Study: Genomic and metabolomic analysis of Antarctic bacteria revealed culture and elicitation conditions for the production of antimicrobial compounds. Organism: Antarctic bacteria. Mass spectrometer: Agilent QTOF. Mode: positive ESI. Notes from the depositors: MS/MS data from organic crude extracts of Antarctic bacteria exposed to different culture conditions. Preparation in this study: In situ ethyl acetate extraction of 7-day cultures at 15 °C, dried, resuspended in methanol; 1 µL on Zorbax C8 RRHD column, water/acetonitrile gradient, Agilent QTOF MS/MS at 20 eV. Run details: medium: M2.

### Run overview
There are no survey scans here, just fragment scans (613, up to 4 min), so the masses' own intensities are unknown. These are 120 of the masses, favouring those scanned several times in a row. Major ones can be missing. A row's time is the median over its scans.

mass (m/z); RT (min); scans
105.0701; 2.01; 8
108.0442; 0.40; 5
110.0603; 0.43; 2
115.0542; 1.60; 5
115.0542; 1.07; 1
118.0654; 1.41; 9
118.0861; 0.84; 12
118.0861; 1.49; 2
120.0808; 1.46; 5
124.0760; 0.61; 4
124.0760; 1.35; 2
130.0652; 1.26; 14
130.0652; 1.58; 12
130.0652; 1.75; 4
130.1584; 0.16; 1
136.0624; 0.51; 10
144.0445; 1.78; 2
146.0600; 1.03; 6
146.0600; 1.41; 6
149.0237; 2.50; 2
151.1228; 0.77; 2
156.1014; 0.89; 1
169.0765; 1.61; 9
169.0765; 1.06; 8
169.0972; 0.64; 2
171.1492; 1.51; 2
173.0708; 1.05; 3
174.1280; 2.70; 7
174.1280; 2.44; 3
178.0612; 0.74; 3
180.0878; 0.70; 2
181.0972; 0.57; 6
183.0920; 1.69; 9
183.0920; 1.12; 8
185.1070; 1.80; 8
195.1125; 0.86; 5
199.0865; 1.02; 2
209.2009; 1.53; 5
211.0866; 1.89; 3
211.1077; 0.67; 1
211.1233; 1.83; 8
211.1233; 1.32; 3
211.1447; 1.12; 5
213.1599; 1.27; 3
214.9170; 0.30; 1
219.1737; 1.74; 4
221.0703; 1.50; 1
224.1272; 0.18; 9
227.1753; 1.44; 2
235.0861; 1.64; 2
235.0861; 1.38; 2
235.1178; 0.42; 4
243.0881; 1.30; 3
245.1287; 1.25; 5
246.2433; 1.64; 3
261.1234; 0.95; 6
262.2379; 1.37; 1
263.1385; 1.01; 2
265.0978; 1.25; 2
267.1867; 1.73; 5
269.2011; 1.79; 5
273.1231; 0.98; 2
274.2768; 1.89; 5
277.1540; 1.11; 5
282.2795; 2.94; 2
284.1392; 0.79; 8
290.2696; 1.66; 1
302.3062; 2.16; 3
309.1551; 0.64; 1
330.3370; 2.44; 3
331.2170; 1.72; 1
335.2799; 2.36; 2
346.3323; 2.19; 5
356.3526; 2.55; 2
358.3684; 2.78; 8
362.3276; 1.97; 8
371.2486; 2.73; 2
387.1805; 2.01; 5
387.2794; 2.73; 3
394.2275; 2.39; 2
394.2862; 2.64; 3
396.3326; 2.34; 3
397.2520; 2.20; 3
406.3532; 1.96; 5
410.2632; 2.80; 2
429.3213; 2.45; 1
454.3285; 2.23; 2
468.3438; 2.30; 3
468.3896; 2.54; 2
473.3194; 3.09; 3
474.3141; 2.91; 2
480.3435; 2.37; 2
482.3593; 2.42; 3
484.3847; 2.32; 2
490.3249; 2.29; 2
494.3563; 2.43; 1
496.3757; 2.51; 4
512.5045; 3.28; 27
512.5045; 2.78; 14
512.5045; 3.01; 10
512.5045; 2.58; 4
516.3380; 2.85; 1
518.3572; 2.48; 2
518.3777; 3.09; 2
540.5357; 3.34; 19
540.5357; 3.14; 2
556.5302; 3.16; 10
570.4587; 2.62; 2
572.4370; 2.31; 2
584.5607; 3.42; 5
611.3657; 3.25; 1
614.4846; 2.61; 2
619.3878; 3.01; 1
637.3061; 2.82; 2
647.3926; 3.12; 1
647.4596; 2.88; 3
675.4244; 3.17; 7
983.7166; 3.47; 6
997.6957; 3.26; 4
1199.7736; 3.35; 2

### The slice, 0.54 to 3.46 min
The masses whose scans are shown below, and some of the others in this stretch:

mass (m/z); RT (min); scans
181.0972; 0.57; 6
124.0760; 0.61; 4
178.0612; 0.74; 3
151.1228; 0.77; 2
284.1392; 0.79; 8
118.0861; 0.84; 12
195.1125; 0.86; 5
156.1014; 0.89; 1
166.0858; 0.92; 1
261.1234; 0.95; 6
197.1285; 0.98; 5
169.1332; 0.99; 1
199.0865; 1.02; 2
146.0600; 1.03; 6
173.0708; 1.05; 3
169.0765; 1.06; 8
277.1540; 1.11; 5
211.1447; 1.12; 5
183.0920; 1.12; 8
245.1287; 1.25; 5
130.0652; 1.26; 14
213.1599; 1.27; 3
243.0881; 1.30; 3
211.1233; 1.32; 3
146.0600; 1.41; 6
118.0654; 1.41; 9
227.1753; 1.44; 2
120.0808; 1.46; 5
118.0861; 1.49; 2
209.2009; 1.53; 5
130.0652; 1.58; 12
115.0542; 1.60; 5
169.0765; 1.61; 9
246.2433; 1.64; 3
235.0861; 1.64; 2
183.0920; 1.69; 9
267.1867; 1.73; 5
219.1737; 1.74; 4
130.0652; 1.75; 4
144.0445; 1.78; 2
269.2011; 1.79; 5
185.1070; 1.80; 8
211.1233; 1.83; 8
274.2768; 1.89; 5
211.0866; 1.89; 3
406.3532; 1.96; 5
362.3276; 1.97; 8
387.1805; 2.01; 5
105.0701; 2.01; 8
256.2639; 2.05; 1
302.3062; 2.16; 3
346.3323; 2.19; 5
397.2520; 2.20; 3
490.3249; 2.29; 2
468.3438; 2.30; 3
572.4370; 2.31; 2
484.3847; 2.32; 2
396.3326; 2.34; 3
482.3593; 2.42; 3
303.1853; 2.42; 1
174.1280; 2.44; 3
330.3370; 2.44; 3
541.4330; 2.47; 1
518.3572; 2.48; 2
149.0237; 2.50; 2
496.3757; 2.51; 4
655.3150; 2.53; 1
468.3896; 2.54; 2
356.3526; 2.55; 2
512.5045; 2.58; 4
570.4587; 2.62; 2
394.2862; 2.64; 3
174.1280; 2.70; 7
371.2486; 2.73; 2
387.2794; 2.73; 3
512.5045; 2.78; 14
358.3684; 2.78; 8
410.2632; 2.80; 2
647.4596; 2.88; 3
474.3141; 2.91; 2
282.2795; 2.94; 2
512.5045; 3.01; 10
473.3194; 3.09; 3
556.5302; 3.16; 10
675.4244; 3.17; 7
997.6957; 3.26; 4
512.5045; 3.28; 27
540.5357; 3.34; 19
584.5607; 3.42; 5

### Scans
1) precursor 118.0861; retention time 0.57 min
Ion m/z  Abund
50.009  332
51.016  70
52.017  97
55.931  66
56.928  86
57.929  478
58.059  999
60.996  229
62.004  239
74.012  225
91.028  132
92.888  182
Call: The ion is C5H12NO2+. This scan alone may not settle the call. Some main peaks are unassigned, so the spectrum may be mixed.

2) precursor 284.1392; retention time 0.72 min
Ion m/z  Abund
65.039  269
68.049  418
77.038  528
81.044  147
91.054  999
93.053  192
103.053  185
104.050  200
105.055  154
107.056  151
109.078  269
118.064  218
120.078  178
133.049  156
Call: Ion C16H18N3O2+, likely [M+H]+ of C16H17N3O2; structure open. Estimated probability 0.77.
Fragment ions: 120.078 = C3H10N3O2+ | 118.064 = C8H8N+ | 104.050 = C7H6N+ | 103.053 = C8H7+ | 91.054 = C7H7+ | 81.044 = C4H5N2+ | 77.038 = C6H5+ | 68.049 = C4H6N+ | 65.039 = C5H5+

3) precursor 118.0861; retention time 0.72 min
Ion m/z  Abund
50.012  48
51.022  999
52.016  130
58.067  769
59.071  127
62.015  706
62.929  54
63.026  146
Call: The ion is C5H12NO2+. This scan alone may not settle the call.

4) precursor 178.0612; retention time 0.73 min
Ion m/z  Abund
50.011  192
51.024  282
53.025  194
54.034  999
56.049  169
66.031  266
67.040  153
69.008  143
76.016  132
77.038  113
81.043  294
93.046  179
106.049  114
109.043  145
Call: Ion formula probably C8H8N3O2+. Estimated probability 0.59.
Fragment ions: 93.046 = C5H5N2+ (C3H3NO2 lost) | 81.043 = C4H5N2+ (C4H3NO2 lost) | 77.038 = C6H5+ | 69.008 = C2HN2O+ | 54.034 = C3H4N+ | 51.024 = C4H3+

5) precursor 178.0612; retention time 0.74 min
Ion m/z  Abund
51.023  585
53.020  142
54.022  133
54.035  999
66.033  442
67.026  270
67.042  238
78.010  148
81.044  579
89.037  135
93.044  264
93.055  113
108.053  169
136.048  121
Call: Ion C8H8N3O2+, likely [M+H]+ of C8H7N3O2; structure open. This scan alone may not settle the call. Estimated probability 0.84.
Fragment ions: 93.044 = C5H5N2+ (C3H3NO2 lost) | 89.037 = C7H5+ (CH3N3O2 lost) | 81.044 = C4H5N2+ (C4H3NO2 lost) | 66.033 = C4H4N+ | 54.035 = C3H4N+ | 51.023 = C4H3+

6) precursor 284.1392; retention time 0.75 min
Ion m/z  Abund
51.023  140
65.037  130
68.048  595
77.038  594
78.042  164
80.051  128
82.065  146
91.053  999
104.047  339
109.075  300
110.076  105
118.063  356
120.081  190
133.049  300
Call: Ion C16H18N3O2+, likely [M+H]+ of C16H17N3O2; structure open. Estimated probability 0.78.
Fragment ions: 120.081 = C8H10N+ | 109.075 = C6H9N2+ | 91.053 = C7H7+ | 82.065 = C5H8N+ | 77.038 = C6H5+ | 65.037 = C5H5+ | 51.023 = C4H3+

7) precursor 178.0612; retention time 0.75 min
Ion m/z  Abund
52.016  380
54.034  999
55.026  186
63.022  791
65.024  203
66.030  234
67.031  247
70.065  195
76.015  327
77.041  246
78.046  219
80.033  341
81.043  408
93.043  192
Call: Ion formula probably C8H8N3O2+. Estimated probability 0.61.
Fragment ions: 93.043 = C5H5N2+ (C3H3NO2 lost) | 81.043 = C4H5N2+ (C4H3NO2 lost) | 63.022 = C5H3+ | 54.034 = C3H4N+

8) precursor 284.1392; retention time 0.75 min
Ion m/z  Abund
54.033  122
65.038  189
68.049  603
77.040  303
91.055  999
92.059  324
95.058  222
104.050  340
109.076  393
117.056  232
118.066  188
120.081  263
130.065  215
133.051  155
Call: Ion C16H18N3O2+, likely [M+H]+ of C16H17N3O2; structure open. This scan alone may not settle the call. Estimated probability 0.71.
Fragment ions: 130.065 = C9H8N+ | 120.081 = C8H10N+ | 118.066 = C8H8N+ | 109.076 = C6H9N2+ | 104.050 = C7H6N+ | 91.055 = C7H7+ | 77.040 = C6H5+ | 68.049 = C4H6N+ | 65.038 = C5H5+ | 54.033 = C3H4N+

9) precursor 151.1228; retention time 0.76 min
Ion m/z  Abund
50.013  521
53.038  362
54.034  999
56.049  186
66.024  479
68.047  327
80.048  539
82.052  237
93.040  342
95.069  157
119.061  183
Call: Ion C9H15N2+, likely [M+H]+ of C9H14N2; structure open. Estimated probability 0.71.
Structure candidates for C9H14N2 [M+H]+, most likely first: 1-(dimethylamino)cyclohex-2-ene-1-carbonitrile, CN(C)C1(C#N)C=CCCC1 (in silico), p=0.07 | N#CCCCCN1C=CCC1 (in silico), p=0.03 | not listed, p=0.90
Fragment ions: 80.048 = C5H6N+ (C4H9N lost) | 56.049 = C3H6N+ (C6H9N lost) | 54.034 = C3H4N+ (C6H11N lost) | 53.038 = C4H5+ (C5H10N2 lost)

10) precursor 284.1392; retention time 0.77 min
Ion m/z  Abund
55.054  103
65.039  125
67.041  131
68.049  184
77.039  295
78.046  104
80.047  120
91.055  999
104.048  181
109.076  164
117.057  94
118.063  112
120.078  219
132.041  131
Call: Ion C16H18N3O2+, likely [M+H]+ of C16H17N3O2; structure open. Estimated probability 0.79.
Fragment ions: 118.063 = C8H8N+ | 109.076 = C6H9N2+ | 104.048 = C7H6N+ | 91.055 = C7H7+ | 77.039 = C6H5+ | 68.049 = C4H6N+ | 65.039 = C5H5+ | 55.054 = C4H7+

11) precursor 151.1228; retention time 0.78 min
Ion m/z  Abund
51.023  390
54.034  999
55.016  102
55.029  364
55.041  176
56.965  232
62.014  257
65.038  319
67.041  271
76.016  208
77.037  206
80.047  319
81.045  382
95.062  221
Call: Ion C9H15N2+, likely [M+H]+ of C9H14N2; structure open. Estimated probability 0.85.
Structure candidates for C9H14N2 [M+H]+, most likely first: Pentylpyrazine, CCCCCc1cnccn1, p=0.05 | 5-[(E)-hex-4-en-2-yl]-1H-pyrazole, CC=CCC(C)c1ccn[nH]1, p=0.04 | 3-amino-3-cyclohexylprop-2-enenitrile, N#CC=C(N)C1CCCCC1, p=0.03 | not listed, p=0.88
Fragment ions: 81.045 = C4H5N2+ (C5H10 lost) | 77.037 = C6H5+ (C3H10N2 lost) | 65.038 = C5H5+ (C4H10N2 lost) | 55.029 = C2H3N2+ (C7H12 lost) | 54.034 = C3H4N+ (C6H11N lost) | 51.023 = C4H3+

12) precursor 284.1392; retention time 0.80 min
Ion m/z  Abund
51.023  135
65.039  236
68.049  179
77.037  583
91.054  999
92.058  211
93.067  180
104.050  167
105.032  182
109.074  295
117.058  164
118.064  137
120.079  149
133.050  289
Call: Ion C16H18N3O2+, likely [M+H]+ of C16H17N3O2; structure open. Estimated probability 0.78.
Fragment ions: 120.079 = C8H10N+ | 118.064 = C8H8N+ | 109.074 = C6H9N2+ | 104.050 = C7H6N+ | 91.054 = C7H7+ | 77.037 = C6H5+ | 68.049 = C4H6N+ | 65.039 = C5H5+ | 51.023 = C4H3+

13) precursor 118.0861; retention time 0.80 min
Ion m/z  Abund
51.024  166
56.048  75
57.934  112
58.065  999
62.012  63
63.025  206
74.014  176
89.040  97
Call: The ion is C5H12NO2+. This scan alone may not settle the call. Estimated probability 0.93.
Fragment ions: 58.065 = C3H8N+ (C2H4O2 lost) | 56.048 = C3H6N+ (C2H6O2 lost) | 51.024 = C4H3+

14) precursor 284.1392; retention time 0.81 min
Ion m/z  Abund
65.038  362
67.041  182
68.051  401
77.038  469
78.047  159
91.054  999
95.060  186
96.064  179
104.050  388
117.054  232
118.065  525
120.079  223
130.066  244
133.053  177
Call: Ion C16H18N3O2+, likely [M+H]+ of C16H17N3O2; structure open. Estimated probability 0.77.
Fragment ions: 120.079 = C8H10N+ | 118.065 = C8H8N+ | 104.050 = C7H6N+ | 95.060 = C5H7N2+ | 91.054 = C7H7+ | 77.038 = C6H5+ | 65.038 = C5H5+

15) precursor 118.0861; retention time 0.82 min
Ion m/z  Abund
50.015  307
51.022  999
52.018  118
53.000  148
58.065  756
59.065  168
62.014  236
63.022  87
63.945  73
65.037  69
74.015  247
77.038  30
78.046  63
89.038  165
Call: Ion formula probably C5H12NO2+. Estimated probability 0.67.
Fragment ions: 65.037 = C5H5+ (2 H2O + NH3 lost) | 58.065 = C3H8N+ (C2H4O2 lost) | 53.000 = C3HO+ | 52.018 = C3H2N+ | 51.022 = C4H3+

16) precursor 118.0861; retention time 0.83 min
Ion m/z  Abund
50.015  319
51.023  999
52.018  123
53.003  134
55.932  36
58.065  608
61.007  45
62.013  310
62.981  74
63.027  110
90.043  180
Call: Ion formula probably C5H12NO2+. Estimated probability 0.67.
Fragment ions: 58.065 = C3H8N+ (C2H4O2 lost) | 53.003 = C3HO+ | 52.018 = C3H2N+ | 51.023 = C4H3+

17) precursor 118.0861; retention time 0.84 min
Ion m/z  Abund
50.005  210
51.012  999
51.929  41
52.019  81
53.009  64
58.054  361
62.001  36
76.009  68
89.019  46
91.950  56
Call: The ion is C5H12NO2+.

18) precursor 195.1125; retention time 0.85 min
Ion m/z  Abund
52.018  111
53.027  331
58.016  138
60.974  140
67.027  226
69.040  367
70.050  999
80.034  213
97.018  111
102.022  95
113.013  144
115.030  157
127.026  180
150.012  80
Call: Ion formula probably C10H15N2O2+. This scan alone may not settle the call. Some main peaks are unassigned, so the spectrum may be mixed.

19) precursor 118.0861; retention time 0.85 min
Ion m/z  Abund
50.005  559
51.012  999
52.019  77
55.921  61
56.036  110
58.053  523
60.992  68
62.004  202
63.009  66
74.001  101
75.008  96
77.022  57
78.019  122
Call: The ion is C5H12NO2+. This scan alone may not settle the call. Some main peaks are unassigned, so the spectrum may be mixed.

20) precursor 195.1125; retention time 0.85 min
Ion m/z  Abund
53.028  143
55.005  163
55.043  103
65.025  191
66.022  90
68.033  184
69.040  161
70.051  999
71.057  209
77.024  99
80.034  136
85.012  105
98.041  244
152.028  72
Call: Ion C10H15N2O2+, likely [M+H]+ of C10H14N2O2; structure open. This scan alone may not settle the call. Estimated probability 0.75.

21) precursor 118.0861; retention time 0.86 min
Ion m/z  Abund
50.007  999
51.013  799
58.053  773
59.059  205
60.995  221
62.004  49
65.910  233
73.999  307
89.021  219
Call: The ion is C5H12NO2+. This scan alone may not settle the call. Some main peaks are unassigned, so the spectrum may be mixed.

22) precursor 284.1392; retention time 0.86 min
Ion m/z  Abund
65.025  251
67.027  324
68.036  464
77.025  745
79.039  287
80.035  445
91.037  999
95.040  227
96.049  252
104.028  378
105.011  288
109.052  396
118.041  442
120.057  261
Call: Ion C16H18N3O2+, likely [M+H]+ of C16H17N3O2; structure open. This scan alone may not settle the call. Estimated probability 0.75.

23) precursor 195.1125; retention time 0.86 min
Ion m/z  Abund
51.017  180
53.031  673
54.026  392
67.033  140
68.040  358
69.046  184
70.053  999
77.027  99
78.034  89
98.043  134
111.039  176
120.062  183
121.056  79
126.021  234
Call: Ion formula probably C10H15N2O2+. This scan alone may not settle the call. Some main peaks are unassigned, so the spectrum may be mixed.

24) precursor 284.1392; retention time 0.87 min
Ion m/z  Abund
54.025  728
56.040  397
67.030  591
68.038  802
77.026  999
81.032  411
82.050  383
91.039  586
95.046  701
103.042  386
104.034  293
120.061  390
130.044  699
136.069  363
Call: The ion is C16H18N3O2+. This scan alone may not settle the call. Some main peaks are unassigned, so the spectrum may be mixed.

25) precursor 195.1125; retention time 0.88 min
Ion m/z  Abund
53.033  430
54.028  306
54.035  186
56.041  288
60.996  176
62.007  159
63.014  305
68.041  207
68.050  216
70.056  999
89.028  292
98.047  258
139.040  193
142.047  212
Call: Ion formula probably C10H15N2O2+. This scan alone may not settle the call. Some main peaks are unassigned, so the spectrum may be mixed.

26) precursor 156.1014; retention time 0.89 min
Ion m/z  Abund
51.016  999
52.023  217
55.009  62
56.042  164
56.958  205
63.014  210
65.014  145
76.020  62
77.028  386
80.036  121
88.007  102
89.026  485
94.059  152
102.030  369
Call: Ion formula probably C8H14NO2+. This scan alone may not settle the call. Some main peaks are unassigned, so the spectrum may be mixed.

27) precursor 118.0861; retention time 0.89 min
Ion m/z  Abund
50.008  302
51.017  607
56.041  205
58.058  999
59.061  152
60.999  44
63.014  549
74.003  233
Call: The ion is C5H12NO2+. This scan alone may not settle the call. Some main peaks are unassigned, so the spectrum may be mixed.

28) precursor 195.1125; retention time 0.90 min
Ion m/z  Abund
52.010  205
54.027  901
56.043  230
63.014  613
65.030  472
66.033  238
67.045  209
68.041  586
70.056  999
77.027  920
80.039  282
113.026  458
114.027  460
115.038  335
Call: Ion formula probably C10H15N2O2+. This scan alone may not settle the call. Some main peaks are unassigned, so the spectrum may be mixed.

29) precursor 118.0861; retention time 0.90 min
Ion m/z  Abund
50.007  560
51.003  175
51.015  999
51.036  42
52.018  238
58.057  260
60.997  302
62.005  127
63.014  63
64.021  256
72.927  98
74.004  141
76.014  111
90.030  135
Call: The ion is C5H12NO2+. This scan alone may not settle the call. Some main peaks are unassigned, so the spectrum may be mixed.

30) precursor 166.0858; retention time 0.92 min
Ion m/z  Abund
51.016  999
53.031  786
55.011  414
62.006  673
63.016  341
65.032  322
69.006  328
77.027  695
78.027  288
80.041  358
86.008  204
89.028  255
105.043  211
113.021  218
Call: Ion formula probably C9H12NO2+. Some main peaks are unassigned, so the spectrum may be mixed.

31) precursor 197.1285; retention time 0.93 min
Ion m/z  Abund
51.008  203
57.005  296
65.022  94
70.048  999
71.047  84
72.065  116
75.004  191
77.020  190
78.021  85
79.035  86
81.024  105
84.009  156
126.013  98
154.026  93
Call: Ion formula probably C10H17N2O2+. This scan alone may not settle the call. Some main peaks are unassigned, so the spectrum may be mixed.

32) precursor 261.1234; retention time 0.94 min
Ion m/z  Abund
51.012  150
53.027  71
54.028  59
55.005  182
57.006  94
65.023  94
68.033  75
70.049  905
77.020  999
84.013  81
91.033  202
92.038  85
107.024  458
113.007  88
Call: The ion is C14H17N2O3+. This scan alone may not settle the call.

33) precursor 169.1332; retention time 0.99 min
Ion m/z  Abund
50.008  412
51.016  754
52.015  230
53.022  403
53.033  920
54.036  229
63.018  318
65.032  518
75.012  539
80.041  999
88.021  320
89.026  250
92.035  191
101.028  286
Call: Ion formula probably C9H17N2O+. This ion alone may not settle the call. Some main peaks are unassigned, so the spectrum may be mixed.

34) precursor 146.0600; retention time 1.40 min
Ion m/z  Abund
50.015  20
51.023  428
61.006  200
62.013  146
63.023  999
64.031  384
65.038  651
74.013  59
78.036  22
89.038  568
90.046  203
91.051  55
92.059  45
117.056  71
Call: The ion is C9H8NO+. Estimated probability 1.00.
Fragment ions: 89.038 = C7H5+ (C2H3NO lost) | 65.038 = C5H5+ (C4H3NO lost) | 63.023 = C5H3+ (C4H5NO lost) | 51.023 = C4H3+ (C5H5NO lost)

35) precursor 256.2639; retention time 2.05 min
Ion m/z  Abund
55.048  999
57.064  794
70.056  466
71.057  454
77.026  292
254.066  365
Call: The ion is C16H34NO+. This scan alone may not settle the call. Some main peaks are unassigned, so the spectrum may be mixed.

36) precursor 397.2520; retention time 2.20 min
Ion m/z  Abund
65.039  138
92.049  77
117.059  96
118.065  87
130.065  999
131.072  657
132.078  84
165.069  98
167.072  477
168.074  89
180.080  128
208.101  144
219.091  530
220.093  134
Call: By mass alone: 130.065 C9H8N+, 118.065 C8H8N+, 65.039 C5H5+. Often a marker: 130.065 (indole methylene); isomers are possible. No confident formula. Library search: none.

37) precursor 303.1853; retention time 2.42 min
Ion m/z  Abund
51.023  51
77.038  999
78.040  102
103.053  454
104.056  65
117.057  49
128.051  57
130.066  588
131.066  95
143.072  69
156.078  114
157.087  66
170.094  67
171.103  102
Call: Ion formula probably C21H23N2+. Estimated probability 0.59.
Structure candidates for C21H22N2 [M+H]+, most likely first: 3-[5-(1H-indol-3-yl)pentyl]-1H-indole, c1ccc2c(CCCCCc3c[nH]c4ccccc34)c[nH]c2c1, p=0.21 | C1=C(c2ccccc2)CC(CCc2cccc3[nH]ccc23)NC1, p=0.04 | not listed, p=0.75
Fragment ions: 130.066 = C9H8N+ | 128.051 = C9H6N+ | 103.053 = C8H7+ | 77.038 = C6H5+ | 51.023 = C4H3+

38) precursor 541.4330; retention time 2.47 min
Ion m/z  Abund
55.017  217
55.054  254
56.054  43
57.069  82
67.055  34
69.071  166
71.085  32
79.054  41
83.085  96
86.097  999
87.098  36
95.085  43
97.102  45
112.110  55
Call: By mass alone: 112.110 C7H14N+, 86.097 C5H12N+, 83.085 C6H11+, 69.071 C5H9+, 57.069 C4H9+, 55.054 C4H7+, 55.017 C3H3O+. Often a marker: 86.097 (leucine or isoleucine immonium); isomers are possible. Candidate ion formulas, none certain: C34H57N2O3+ 0.11. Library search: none.

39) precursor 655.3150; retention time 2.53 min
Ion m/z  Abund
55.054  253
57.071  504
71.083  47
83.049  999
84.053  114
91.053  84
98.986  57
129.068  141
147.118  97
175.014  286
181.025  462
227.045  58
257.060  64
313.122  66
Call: Ion formula probably C33H53O9P2+. Estimated probability 0.66.
Structure candidates for C33H52O9P2 [M+H]+, most likely first: CC(C)(C)c1ccc(OP(=O)(O)OCC2(CO)COP(=O)(Oc3ccc(C(C)(C)C)cc3C(C)(C)C)OC2)c(C(C)(C)C)c1 (in silico), p=0.13 | not listed, p=0.87
Fragment ions: 227.045 = C10H12O4P+ | 181.025 = C5H10O5P+ | 175.014 = C6H8O4P+ | 147.118 = C11H15+ | 129.068 = C10H9+ | 91.053 = C7H7+ | 83.049 = C5H7O+ | 57.071 = C4H9+ | 55.054 = C4H7+

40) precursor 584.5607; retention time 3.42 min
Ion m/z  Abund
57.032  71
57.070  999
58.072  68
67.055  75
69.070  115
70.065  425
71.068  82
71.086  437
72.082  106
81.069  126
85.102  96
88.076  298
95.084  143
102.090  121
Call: Ion formula probably C36H74NO4+. Estimated probability 0.81.
Fragment ions: 95.084 = C7H11+ | 85.102 = C6H13+ | 81.069 = C6H9+ | 71.086 = C5H11+ | 69.070 = C5H9+ | 67.055 = C5H7+ | 57.070 = C4H9+ | 57.032 = C3H5O+

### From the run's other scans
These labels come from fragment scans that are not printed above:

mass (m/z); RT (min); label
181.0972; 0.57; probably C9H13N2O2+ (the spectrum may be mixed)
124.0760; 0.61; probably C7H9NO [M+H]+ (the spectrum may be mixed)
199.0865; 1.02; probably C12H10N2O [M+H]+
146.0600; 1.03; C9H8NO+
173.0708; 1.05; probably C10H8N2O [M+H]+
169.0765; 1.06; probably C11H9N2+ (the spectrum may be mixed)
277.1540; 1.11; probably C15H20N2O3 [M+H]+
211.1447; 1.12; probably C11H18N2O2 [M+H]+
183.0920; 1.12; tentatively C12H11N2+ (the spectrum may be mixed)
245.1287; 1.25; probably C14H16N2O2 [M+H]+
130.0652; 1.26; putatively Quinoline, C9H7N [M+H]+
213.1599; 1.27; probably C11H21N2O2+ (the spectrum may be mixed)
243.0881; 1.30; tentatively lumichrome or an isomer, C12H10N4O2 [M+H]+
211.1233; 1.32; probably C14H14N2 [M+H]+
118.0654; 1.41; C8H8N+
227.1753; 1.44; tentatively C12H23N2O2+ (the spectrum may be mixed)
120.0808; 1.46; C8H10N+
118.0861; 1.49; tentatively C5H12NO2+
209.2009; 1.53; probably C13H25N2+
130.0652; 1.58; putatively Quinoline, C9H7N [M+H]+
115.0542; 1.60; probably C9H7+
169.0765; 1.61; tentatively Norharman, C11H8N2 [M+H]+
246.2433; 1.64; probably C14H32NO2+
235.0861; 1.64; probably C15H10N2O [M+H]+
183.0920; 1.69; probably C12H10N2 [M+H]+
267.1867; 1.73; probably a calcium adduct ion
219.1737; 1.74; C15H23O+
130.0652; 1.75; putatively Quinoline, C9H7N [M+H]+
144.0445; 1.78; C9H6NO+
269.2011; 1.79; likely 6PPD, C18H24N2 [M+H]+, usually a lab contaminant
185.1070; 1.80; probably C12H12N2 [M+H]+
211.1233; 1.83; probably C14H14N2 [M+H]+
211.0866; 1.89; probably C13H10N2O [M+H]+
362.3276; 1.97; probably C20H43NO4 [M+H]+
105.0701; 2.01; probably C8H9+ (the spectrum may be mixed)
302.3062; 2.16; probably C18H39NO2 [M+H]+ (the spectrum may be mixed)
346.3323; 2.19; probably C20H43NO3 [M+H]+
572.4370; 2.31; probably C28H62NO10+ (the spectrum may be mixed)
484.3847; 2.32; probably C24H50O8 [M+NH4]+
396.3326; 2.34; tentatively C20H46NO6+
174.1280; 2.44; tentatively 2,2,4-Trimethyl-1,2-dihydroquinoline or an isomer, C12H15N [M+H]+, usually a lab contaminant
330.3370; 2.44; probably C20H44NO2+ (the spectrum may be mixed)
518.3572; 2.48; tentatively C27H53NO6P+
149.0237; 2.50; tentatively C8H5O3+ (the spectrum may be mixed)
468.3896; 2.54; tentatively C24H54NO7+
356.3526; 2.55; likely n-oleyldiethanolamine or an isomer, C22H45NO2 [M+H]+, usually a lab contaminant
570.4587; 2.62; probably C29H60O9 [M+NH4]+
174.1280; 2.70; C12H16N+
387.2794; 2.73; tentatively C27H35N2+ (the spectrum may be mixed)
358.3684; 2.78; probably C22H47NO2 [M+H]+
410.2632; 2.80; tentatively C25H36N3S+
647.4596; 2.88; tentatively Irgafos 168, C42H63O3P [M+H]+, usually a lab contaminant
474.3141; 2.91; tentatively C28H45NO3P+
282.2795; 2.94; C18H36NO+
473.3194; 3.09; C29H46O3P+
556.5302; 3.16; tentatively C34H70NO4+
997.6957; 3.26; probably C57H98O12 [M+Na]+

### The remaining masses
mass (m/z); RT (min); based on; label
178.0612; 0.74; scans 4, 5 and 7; probably C8H7N3O2 [M+H]+
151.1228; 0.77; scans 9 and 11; probably C9H14N2 [M+H]+
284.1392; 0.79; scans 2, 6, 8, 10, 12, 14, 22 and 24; probably C16H17N3O2 [M+H]+
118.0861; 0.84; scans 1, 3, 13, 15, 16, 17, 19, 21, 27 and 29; probably C5H12NO2+ (the spectrum may be mixed)
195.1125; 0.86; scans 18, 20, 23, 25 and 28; probably C10H14N2O2 [M+H]+
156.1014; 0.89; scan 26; tentatively C8H14NO2+ (the spectrum may be mixed)
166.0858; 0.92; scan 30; tentatively C9H12NO2+ (the spectrum may be mixed)
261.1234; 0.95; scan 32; probably C14H17N2O3+
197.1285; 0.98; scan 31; tentatively C10H17N2O2+ (the spectrum may be mixed)
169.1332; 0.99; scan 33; tentatively C9H17N2O+ (the spectrum may be mixed)
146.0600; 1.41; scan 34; C9H8NO+
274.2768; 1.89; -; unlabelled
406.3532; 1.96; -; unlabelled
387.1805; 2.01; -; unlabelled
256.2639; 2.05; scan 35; probably C16H34NO+ (the spectrum may be mixed)
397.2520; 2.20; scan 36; unlabelled
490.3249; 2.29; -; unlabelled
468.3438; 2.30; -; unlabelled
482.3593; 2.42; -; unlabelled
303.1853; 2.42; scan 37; tentatively C21H23N2+
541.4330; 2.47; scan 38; unlabelled
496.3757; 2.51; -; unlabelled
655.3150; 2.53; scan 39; tentatively C33H53O9P2+
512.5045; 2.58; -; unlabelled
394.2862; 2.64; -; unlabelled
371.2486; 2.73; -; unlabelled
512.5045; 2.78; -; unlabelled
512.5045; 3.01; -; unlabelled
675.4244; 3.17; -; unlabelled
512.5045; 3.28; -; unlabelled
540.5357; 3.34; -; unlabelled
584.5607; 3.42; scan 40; tentatively C36H74NO4+